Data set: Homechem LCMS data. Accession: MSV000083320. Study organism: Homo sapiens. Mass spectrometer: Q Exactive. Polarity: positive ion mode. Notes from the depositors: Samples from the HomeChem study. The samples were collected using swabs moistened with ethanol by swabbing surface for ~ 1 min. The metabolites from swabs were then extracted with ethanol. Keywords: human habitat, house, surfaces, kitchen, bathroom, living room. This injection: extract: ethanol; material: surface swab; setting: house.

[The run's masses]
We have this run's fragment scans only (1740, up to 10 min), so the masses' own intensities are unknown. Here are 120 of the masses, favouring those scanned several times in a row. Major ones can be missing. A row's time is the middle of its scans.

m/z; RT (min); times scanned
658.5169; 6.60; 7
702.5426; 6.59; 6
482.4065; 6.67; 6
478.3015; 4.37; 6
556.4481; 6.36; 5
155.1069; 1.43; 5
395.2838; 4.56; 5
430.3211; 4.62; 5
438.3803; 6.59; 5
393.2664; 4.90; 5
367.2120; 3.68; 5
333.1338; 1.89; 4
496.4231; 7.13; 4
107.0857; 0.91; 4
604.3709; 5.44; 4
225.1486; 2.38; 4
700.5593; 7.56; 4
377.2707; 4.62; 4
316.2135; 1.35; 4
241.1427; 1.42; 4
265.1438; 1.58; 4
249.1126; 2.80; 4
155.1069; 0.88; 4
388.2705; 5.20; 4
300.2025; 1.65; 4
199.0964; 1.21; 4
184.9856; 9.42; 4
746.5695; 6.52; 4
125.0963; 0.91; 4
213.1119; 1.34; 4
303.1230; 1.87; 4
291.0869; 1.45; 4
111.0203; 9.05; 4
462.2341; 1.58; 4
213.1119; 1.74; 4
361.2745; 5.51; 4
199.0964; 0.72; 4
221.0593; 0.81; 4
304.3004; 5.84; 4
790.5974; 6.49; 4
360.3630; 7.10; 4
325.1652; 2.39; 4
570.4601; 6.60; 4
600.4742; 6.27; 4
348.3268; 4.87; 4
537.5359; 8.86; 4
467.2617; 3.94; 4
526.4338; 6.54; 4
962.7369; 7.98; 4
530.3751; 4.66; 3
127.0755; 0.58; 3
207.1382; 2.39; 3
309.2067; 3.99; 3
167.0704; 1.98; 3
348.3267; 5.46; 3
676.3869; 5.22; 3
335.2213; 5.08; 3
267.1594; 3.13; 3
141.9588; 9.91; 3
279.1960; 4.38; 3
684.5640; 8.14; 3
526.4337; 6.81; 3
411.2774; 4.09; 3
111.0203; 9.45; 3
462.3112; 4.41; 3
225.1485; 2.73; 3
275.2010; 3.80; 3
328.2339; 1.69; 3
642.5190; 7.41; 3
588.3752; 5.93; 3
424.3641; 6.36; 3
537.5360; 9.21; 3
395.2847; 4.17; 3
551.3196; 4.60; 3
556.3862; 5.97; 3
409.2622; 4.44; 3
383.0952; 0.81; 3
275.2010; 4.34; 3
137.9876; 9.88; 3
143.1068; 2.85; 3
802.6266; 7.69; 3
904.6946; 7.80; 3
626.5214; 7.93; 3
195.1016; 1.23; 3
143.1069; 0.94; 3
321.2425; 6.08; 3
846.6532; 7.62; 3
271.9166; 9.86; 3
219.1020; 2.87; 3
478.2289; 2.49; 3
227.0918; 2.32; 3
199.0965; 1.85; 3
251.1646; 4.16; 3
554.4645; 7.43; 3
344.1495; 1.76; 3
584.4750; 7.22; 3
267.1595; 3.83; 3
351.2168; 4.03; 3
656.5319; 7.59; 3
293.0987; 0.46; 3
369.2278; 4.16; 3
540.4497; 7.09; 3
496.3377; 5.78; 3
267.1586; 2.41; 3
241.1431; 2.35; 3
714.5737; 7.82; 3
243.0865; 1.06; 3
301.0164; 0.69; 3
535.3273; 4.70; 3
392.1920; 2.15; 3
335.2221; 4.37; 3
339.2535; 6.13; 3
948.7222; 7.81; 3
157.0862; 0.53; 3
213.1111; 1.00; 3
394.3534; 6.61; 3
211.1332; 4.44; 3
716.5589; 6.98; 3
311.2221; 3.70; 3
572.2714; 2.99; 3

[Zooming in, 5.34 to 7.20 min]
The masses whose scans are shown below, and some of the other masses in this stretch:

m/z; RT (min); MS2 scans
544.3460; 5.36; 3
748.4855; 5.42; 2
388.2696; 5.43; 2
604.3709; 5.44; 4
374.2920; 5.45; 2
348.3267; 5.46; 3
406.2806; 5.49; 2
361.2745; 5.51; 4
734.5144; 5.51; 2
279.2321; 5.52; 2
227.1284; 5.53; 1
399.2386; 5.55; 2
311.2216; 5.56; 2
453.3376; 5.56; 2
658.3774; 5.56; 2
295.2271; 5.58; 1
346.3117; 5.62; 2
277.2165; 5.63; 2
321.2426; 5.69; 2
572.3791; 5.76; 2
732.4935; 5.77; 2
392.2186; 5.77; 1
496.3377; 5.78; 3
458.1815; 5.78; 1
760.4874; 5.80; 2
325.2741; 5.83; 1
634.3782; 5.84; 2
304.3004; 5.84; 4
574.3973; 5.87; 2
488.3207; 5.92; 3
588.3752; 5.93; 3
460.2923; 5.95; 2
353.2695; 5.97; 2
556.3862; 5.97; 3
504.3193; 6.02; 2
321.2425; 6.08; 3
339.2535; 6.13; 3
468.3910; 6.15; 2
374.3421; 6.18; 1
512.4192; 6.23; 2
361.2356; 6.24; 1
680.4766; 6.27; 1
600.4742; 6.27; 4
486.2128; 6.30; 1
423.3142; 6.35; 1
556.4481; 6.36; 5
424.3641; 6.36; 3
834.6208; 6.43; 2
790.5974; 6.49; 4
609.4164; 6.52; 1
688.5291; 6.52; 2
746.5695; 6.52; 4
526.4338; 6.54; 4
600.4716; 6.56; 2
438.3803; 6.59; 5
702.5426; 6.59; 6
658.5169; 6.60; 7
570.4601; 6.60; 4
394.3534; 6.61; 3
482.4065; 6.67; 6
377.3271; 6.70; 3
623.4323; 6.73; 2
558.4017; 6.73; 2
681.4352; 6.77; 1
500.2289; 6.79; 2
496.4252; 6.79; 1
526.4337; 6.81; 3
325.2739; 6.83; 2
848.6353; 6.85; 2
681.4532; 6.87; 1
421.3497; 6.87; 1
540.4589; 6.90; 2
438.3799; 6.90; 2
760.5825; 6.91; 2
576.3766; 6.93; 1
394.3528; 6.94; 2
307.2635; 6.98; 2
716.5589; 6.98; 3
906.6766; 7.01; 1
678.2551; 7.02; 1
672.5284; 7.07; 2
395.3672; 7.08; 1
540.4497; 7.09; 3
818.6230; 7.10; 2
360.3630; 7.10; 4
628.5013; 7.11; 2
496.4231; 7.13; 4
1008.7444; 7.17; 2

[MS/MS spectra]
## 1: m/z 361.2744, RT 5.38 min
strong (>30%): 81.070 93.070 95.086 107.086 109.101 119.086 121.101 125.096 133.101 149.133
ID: Composition C23H37O3+; not identified further.
Peaks: 149.133 = C11H17+ | 133.101 = C10H13+ | 119.086 = C9H11+ | 109.101 = C8H13+ | 107.086 = C8H11+ | 95.086 = C7H11+ | 93.070 = C7H9+ | 81.070 = C6H9+

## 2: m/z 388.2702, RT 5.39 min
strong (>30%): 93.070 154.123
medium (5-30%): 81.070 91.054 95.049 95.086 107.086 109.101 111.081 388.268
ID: Ion formula probably C20H38NO6+.
Peaks: 388.268 = C20H38NO6+ precursor | 154.123 = C9H16NO+ | 111.081 = C7H11O+ | 109.101 = C8H13+ | 107.086 = C8H11+ | 95.086 = C7H11+ | 95.049 = C6H7O+ | 93.070 = C7H9+ | 91.054 = C7H7+ | 81.070 = C6H9+

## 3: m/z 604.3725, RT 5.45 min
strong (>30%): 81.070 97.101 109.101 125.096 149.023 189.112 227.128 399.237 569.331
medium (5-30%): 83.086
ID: Likely formula C30H50O11 ([M+NH4]+, ion C30H54NO11+). Class: Glycerolipids.
Peaks: 569.331 = C30H49O10+ loss of H2O + NH3 | 399.237 = C21H35O7+ | 227.128 = C12H19O4+ | 189.112 = C9H17O4+ | 149.023 = C8H5O3+ | 109.101 = C8H13+ | 97.101 = C7H13+ | 83.086 = C6H11+ | 81.070 = C6H9+

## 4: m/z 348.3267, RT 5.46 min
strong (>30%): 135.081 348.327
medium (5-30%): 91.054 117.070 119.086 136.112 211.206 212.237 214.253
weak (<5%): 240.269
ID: Composition C23H42NO+; not identified further. Class: Benzene and substituted derivatives.
Peaks: 348.327 = C23H42NO+ precursor | 240.269 = C16H34N+ | 214.253 = C14H32N+ | 212.237 = C14H30N+ | 211.206 = C14H27O+ | 136.112 = C9H14N+ | 119.086 = C9H11+ | 117.070 = C9H9+ | 91.054 = C7H7+

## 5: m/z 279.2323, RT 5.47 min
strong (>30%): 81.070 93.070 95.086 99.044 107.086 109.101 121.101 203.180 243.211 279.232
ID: Composition C18H31O2+; not identified further.
Peaks: 279.232 = C18H31O2+ precursor | 243.211 = C18H27+ loss of 2 H2O | 203.180 = C15H23+ loss of C3H8O2 | 109.101 = C8H13+ | 107.086 = C8H11+ | 99.044 = C5H7O2+ | 95.086 = C7H11+ | 93.070 = C7H9+ | 81.070 = C6H9+

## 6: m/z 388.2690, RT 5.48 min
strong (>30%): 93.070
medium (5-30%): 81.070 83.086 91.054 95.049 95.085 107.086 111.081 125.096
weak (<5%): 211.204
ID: Composition C20H38NO6+; not identified further.
Peaks: 111.081 = C7H11O+ | 107.086 = C8H11+ | 95.085 = C7H11+ | 95.049 = C6H7O+ | 93.070 = C7H9+ | 91.054 = C7H7+ | 83.086 = C6H11+ | 81.070 = C6H9+

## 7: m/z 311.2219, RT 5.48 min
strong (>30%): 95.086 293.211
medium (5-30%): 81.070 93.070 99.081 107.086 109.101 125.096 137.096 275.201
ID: Composition C18H31O4+; not identified further. Class: Fatty Acyls.
Peaks: 293.211 = C18H29O3+ loss of H2O | 275.201 = C18H27O2+ loss of 2 H2O | 137.096 = C9H13O+ | 109.101 = C8H13+ | 107.086 = C8H11+ | 99.081 = C6H11O+ | 95.086 = C7H11+ | 93.070 = C7H9+ | 81.070 = C6H9+

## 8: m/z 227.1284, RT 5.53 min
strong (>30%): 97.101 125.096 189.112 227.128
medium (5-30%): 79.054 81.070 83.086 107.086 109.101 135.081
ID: Composition C12H19O4+; not identified further. Possibly formed in the source.
Peaks: 227.128 = C12H19O4+ precursor | 189.112 = C9H17O4+ loss of C3H2 | 109.101 = C8H13+ | 107.086 = C8H11+ | 97.101 = C7H13+ | 83.086 = C6H11+ | 81.070 = C6H9+ | 79.054 = C6H7+

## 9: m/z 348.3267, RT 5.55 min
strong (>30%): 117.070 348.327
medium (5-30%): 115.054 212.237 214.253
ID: Composition C23H42NO+; not identified further. Class: Benzene and substituted derivatives.
Peaks: 348.327 = C23H42NO+ precursor | 214.253 = C14H32N+ | 212.237 = C14H30N+ | 117.070 = C9H9+ | 115.054 = C9H7+

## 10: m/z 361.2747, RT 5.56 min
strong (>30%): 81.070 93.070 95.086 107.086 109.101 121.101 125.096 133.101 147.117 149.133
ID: Composition C23H37O3+; not identified further.
Peaks: 149.133 = C11H17+ | 147.117 = C11H15+ | 133.101 = C10H13+ | 109.101 = C8H13+ | 107.086 = C8H11+ | 95.086 = C7H11+ | 93.070 = C7H9+ | 81.070 = C6H9+

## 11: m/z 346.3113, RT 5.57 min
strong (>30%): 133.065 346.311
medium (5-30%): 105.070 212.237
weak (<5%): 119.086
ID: Likely formula C23H40NO ([M]+, ion C23H40NO+).
Peaks: 346.311 = C23H40NO+ precursor | 212.237 = C14H30N+ | 133.065 = C9H9O+ | 119.086 = C9H11+ | 105.070 = C8H9+
Structure candidates for C23H40NO [M]+, most likely first: CCCCCCCCCCCC[N+](C)(C)Cc1ccc(C(C)=O)cc1 (in silico) (0.18) | something else (0.82)

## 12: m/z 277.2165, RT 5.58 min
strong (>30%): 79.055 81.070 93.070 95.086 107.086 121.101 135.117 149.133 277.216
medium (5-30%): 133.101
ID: Composition C18H29O2+; not identified further.
Peaks: 277.216 = C18H29O2+ precursor | 149.133 = C11H17+ | 135.117 = C10H15+ | 133.101 = C10H13+ | 107.086 = C8H11+ | 95.086 = C7H11+ | 93.070 = C7H9+ | 81.070 = C6H9+ | 79.055 = C6H7+

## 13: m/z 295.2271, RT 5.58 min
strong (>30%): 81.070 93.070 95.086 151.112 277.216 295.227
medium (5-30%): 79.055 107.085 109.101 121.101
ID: Composition C18H31O3+; not identified further.
Peaks: 295.227 = C18H31O3+ precursor | 277.216 = C18H29O2+ loss of H2O | 151.112 = C10H15O+ | 109.101 = C8H13+ | 107.085 = C8H11+ | 95.086 = C7H11+ | 93.070 = C7H9+ | 81.070 = C6H9+ | 79.055 = C6H7+

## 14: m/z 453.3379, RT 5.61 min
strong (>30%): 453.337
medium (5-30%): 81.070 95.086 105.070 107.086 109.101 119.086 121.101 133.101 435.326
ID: Composition C30H45O3+; not identified further.
Peaks: 453.337 = C30H45O3+ precursor | 435.326 = C30H43O2+ loss of H2O | 133.101 = C10H13+ | 119.086 = C9H11+ | 109.101 = C8H13+ | 107.086 = C8H11+ | 105.070 = C8H9+ | 95.086 = C7H11+ | 81.070 = C6H9+

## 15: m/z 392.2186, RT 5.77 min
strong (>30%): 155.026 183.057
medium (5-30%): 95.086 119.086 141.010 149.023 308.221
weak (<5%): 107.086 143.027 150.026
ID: Small ions: 119.086 C9H11+, 95.086 C7H11+. No confident formula. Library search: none.

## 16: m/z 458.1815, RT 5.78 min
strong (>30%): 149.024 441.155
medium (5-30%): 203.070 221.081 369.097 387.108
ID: Likely formula C24H24O8 ([M+NH4]+, ion C24H28NO8+). Class: Benzene and substituted derivatives.
Peaks: 441.155 = C24H25O8+ loss of NH3 | 387.108 = C20H19O8+ loss of C4H9N | 369.097 = C20H17O7+ loss of C4H11NO | 221.081 = C12H13O4+ | 203.070 = C12H11O3+ | 149.024 = C8H5O3+
Structure candidates for C24H24O8 [M+NH4]+, most likely first: pharacine, O=C1OCCCCOC(=O)c2ccc(cc2)C(=O)OCCCCOC(=O)c2ccc1cc2 (0.44) | O=C1OCCCCOC(=O)c2ccccc2C(=O)OCCCCOC(=O)c2ccccc21 (0.05) | something else (0.51)

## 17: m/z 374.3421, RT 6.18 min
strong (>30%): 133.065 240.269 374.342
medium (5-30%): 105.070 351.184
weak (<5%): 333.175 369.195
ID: Likely formula C25H44NO ([M]+, ion C25H44NO+).
Peaks: 374.342 = C25H44NO+ precursor | 240.269 = C16H34N+ | 133.065 = C9H9O+ | 105.070 = C8H9+
Structure candidates for C25H44NO [M]+, most likely first: CCCCCCCCCCCCCC[N+](C)(C)Cc1ccc(C(C)=O)cc1 (in silico) (0.20) | something else (0.80)

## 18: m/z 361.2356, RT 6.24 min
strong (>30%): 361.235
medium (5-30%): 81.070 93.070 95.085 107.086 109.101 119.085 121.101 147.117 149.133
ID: Ion formula probably C20H34NaO4+.
Peaks: 361.235 = C20H34NaO4+ precursor | 149.133 = C11H17+ | 147.117 = C11H15+ | 119.085 = C9H11+ | 109.101 = C8H13+ | 107.086 = C8H11+ | 95.085 = C7H11+ | 93.070 = C7H9+ | 81.070 = C6H9+

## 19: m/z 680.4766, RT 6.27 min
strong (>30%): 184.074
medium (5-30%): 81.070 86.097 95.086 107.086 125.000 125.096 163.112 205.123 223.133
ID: Small ions: 163.112 C11H15O+, 107.086 C8H11+, 95.086 C7H11+, 86.097 C5H12N+, 81.070 C6H9+. Ranked ion formulas (unconfirmed): C35H70NO9S+ 0.13. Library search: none.

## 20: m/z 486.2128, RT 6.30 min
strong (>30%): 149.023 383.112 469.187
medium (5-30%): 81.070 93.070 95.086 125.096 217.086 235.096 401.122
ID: Likely formula C26H28O8 ([M+NH4]+, ion C26H32NO8+).
Peaks: 469.187 = C26H29O8+ loss of NH3 | 383.112 = C21H19O7+ | 235.096 = C13H15O4+ | 217.086 = C13H13O3+ | 149.023 = C8H5O3+ | 95.086 = C7H11+ | 93.070 = C7H9+ | 81.070 = C6H9+
Structure candidates for C26H28O8 [M+NH4]+, most likely first: CC1(C)COC(=O)c2ccccc2C(=O)OCC(C)(C)COC(=O)c2ccccc2C(=O)OC1 (0.27) | CC1(C)COC(=O)c2ccc(cc2)C(=O)OCC(C)(C)COC(=O)c2ccc(cc2)C(=O)OC1 (0.09) | CC1(C)COC(=O)c2cccc(c2)C(=O)OCC(C)(C)COC(=O)c2cccc(c2)C(=O)OC1 (0.08) | O=C1OCCCCCOC(=O)c2ccc(cc2)C(=O)OCCCCCOC(=O)c2ccc1cc2 (0.07) | something else (0.49)

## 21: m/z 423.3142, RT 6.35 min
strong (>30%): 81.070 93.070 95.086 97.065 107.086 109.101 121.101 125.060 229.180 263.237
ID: Small ions: 125.060 C7H9O2+, 109.101 C8H13+, 107.086 C8H11+, 97.065 C6H9O+, 95.086 C7H11+, 93.070 C7H9+, 81.070 C6H9+. Ranked ion formulas (unconfirmed): C22H47O5S+ 0.15. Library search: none.

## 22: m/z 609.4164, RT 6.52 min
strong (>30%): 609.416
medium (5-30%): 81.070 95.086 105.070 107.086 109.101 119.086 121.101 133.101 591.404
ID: Ion formula probably C38H57O6+.
Peaks: 609.416 = C38H57O6+ precursor | 591.404 = C38H55O5+ loss of H2O | 133.101 = C10H13+ | 119.086 = C9H11+ | 109.101 = C8H13+ | 107.086 = C8H11+ | 105.070 = C8H9+ | 95.086 = C7H11+ | 81.070 = C6H9+

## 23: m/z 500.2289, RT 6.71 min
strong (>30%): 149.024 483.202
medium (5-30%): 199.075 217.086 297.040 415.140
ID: Likely formula C27H30O8 ([M+NH4]+, ion C27H34NO8+).
Peaks: 483.202 = C27H31O8+ loss of NH3 | 415.140 = C22H23O8+ loss of C5H11N | 297.040 = C16H9O6+ | 217.086 = C13H13O3+ | 199.075 = C13H11O2+ | 149.024 = C8H5O3+

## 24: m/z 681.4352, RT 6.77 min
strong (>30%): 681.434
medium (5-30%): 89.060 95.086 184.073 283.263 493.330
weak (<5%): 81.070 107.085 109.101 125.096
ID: Small ions: 109.101 C8H13+, 107.085 C8H11+, 95.086 C7H11+, 89.060 C4H9O2+, 81.070 C6H9+. No confident formula. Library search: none.

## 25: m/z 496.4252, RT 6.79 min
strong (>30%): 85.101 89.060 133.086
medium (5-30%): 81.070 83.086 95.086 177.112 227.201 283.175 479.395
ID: Small ions: 133.086 C6H13O3+, 95.086 C7H11+, 89.060 C4H9O2+, 85.101 C6H13+, 83.086 C6H11+, 81.070 C6H9+. No confident formula. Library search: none.

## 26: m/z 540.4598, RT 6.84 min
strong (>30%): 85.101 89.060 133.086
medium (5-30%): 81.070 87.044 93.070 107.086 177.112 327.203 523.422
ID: Small ions: 133.086 C6H13O3+, 107.086 C8H11+, 93.070 C7H9+, 89.060 C4H9O2+, 87.044 C4H7O2+, 85.101 C6H13+, 81.070 C6H9+. No confident formula. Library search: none.

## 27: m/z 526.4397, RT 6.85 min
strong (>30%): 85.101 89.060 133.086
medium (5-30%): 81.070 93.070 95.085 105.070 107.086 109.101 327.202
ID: Small ions: 133.086 C6H13O3+, 109.101 C8H13+, 107.086 C8H11+, 105.070 C8H9+, 95.085 C7H11+, 93.070 C7H9+, 89.060 C4H9O2+, 85.101 C6H13+, 81.070 C6H9+. No confident formula. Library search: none.

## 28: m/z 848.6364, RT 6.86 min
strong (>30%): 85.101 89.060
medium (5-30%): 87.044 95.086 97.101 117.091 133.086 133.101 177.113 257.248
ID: Likely formula C42H86O15 ([M+NH4]+, ion C42H90NO15+). Class: Organooxygen compounds.
Peaks: 257.248 = C16H33O2+ | 177.113 = C8H17O4+ | 133.101 = C10H13+ | 133.086 = C6H13O3+ | 117.091 = C6H13O2+ | 97.101 = C7H13+ | 95.086 = C7H11+ | 89.060 = C4H9O2+ | 87.044 = C4H7O2+ | 85.101 = C6H13+
Structure candidates for C42H86O15 [M+NH4]+, most likely first: CCCCCCCCCCOCC(C)OCC(C)OCC(C)OCC(C)OCCOCCOCCOCCOCCOCCOCCOCCOCCOCCO (in silico) (0.22) | something else (0.78)

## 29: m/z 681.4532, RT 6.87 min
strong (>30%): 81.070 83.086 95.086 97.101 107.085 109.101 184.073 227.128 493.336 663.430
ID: Small ions: 109.101 C8H13+, 107.085 C8H11+, 97.101 C7H13+, 95.086 C7H11+, 83.086 C6H11+, 81.070 C6H9+. Ranked ion formulas (unconfirmed): C45H61O5+ 0.45. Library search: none.

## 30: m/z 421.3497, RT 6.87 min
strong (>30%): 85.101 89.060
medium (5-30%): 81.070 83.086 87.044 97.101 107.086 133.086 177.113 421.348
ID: Small ions: 133.086 C6H13O3+, 107.086 C8H11+, 97.101 C7H13+, 89.060 C4H9O2+, 87.044 C4H7O2+, 85.101 C6H13+, 83.086 C6H11+, 81.070 C6H9+. No confident formula. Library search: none.

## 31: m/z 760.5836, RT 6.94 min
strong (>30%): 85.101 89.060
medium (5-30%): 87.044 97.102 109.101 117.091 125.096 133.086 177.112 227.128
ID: Small ions: 133.086 C6H13O3+, 117.091 C6H13O2+, 109.101 C8H13+, 97.102 C7H13+, 89.060 C4H9O2+, 87.044 C4H7O2+, 85.101 C6H13+. No confident formula. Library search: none.

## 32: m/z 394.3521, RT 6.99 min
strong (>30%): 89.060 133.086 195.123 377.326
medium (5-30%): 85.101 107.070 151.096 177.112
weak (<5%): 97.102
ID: Likely formula C21H44O5 ([M+NH4]+, ion C21H48NO5+). Class: Organooxygen compounds. A better scan would help confirm this.
Peaks: 377.326 = C21H45O5+ loss of NH3 | 195.123 = C8H19O5+ | 151.096 = C6H15O4+ | 107.070 = C4H11O3+ | 97.102 = C7H13+ | 85.101 = C6H13+
Structure candidates for C21H44O5 [M+NH4]+, most likely first: 2-[2-[2-(2-tridecoxyethoxy)ethoxy]ethoxy]ethanol, CCCCCCCCCCCCCOCCOCCOCCOCCO (0.10) | 2-[2-[2-(2-tridecan-7-yloxyethoxy)ethoxy]ethoxy]ethanol, CCCCCCC(CCCCCC)OCCOCCOCCOCCO (0.05) | CCCCCCCCCCCC(C)OCCOCCOCCOCCO (in silico) (0.04) | something else (0.81)

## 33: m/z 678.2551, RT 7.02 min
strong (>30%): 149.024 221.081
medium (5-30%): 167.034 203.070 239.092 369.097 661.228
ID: Likely formula C36H36O12 ([M+NH4]+, ion C36H40NO12+).
Peaks: 661.228 = C36H37O12+ loss of NH3 | 369.097 = C20H17O7+ | 239.092 = C12H15O5+ | 221.081 = C12H13O4+ | 203.070 = C12H11O3+ | 167.034 = C8H7O4+ | 149.024 = C8H5O3+
Structure candidates for C36H36O12 [M+NH4]+, most likely first: O=C1OCCCCOC(=O)c2ccc(cc2)C(=O)OCCCCOC(=O)c2ccc(cc2)C(=O)OCCCCOC(=O)c2ccc1cc2 (0.10) | something else (0.90)

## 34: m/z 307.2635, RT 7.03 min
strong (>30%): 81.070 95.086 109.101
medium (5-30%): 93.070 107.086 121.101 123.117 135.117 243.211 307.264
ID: Likely formula C20H34O2 ([M+H]+, ion C20H35O2+). Class: Fatty Acyls.
Peaks: 307.264 = C20H35O2+ precursor | 243.211 = C18H27+ | 135.117 = C10H15+ | 123.117 = C9H15+ | 109.101 = C8H13+ | 107.086 = C8H11+ | 95.086 = C7H11+ | 93.070 = C7H9+ | 81.070 = C6H9+

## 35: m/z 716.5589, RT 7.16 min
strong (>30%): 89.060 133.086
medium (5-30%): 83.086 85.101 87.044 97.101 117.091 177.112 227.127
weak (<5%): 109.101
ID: Small ions: 133.086 C6H13O3+, 117.091 C6H13O2+, 97.101 C7H13+, 89.060 C4H9O2+, 87.044 C4H7O2+, 85.101 C6H13+, 83.086 C6H11+. No confident formula. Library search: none.

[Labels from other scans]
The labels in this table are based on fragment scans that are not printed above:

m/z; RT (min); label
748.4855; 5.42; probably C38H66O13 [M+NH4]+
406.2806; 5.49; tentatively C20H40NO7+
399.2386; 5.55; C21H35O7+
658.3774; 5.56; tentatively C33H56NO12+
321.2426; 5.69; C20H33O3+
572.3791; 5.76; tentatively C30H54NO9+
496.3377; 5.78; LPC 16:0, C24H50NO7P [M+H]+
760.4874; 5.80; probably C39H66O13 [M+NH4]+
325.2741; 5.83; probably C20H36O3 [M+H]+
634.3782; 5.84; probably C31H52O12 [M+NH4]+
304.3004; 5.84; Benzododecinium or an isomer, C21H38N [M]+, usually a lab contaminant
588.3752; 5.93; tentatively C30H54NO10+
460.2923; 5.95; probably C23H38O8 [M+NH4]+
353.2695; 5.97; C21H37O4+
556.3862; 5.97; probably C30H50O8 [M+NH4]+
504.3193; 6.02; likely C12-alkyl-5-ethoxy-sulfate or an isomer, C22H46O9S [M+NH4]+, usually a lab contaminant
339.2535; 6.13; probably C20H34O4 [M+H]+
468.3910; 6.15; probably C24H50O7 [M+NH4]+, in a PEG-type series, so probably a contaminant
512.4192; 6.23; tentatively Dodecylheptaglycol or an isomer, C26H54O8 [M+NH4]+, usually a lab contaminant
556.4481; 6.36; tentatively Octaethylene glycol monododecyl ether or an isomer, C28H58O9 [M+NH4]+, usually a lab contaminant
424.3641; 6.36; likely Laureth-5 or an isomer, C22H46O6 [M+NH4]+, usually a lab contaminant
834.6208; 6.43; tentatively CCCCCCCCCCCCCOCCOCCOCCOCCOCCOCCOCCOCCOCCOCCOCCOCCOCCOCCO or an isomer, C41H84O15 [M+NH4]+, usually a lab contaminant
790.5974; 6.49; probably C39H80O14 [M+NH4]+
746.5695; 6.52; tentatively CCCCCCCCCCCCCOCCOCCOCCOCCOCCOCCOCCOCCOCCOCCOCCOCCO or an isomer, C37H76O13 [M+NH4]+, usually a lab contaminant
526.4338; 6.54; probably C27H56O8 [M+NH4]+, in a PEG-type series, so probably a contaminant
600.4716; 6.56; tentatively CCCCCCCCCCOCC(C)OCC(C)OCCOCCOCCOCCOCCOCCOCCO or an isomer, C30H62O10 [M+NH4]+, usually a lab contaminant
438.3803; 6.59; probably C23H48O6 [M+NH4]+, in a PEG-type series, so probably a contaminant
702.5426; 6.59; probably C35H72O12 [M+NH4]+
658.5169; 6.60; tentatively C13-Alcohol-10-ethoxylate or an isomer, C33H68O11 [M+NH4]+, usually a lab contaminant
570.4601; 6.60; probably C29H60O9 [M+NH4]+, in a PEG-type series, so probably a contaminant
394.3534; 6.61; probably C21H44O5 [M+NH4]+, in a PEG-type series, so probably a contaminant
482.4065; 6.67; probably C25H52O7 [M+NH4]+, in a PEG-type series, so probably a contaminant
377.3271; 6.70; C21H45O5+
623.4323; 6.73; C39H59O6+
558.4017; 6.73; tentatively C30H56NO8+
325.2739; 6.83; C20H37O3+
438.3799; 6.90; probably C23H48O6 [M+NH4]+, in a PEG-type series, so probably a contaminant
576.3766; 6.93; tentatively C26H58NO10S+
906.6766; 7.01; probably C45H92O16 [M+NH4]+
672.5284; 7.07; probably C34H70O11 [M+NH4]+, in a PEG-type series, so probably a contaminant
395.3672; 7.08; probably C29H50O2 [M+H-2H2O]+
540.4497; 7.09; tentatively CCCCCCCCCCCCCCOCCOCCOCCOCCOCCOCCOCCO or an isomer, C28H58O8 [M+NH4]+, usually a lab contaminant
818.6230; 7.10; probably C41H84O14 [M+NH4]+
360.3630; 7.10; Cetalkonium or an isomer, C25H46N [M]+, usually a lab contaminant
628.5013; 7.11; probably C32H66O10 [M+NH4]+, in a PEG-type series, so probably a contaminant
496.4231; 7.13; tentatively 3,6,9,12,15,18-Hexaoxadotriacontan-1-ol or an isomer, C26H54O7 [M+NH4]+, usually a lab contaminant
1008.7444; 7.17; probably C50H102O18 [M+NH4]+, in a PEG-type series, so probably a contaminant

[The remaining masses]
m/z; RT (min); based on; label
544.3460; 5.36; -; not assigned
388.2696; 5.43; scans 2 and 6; tentatively C20H38NO6+
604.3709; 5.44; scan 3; probably C30H50O11 [M+NH4]+
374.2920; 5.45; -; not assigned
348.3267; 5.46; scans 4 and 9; C23H42NO+
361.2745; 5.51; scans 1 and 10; C23H37O3+
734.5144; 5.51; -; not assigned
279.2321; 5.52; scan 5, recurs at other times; C18H31O2+ (perhaps background, or a peak's tail)
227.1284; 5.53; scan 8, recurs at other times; C12H19O4+ (perhaps background, or a peak's tail)
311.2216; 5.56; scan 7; C18H31O4+
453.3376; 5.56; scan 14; C30H45O3+
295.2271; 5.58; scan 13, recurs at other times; C18H31O3+ (perhaps background, or a peak's tail)
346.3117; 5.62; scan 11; probably C23H40NO [M]+
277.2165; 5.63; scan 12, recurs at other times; C18H29O2+ (perhaps background, or a peak's tail)
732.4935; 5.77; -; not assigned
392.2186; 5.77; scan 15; not assigned
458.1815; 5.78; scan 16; probably C24H24O8 [M+NH4]+
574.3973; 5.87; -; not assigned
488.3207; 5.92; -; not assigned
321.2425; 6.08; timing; probably [M+H-H2O]+ of the molecule that gives 339.2535 (C20H34O4)
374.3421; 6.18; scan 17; probably C25H44NO [M]+
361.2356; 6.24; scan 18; tentatively C20H34NaO4+
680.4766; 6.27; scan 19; not assigned
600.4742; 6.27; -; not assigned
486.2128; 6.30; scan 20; probably C26H28O8 [M+NH4]+
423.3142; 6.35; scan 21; not assigned
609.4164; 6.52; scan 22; tentatively C38H57O6+
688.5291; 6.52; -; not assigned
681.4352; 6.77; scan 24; not assigned
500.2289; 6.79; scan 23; probably C27H30O8 [M+NH4]+
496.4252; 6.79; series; likely a PEG-type polymer or detergent, one of a series with steps of C2H4O
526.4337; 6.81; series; likely a PEG-type polymer or detergent, one of a series with steps of C2H4O
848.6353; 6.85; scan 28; probably C42H86O15 [M+NH4]+
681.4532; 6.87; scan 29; not assigned
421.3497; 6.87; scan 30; not assigned
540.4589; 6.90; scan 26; not assigned
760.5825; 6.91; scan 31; not assigned
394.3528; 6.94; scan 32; probably C21H44O5 [M+NH4]+, in a PEG-type series, so probably a contaminant
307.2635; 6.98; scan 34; probably C20H34O2 [M+H]+
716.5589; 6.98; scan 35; not assigned
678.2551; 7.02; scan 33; probably C36H36O12 [M+NH4]+

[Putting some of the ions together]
- At 6.13 min, 2 masses probably come from one molecule, C20H34O4: 339.2535 [M+H]+ and 321.2425 [M+H-H2O]+.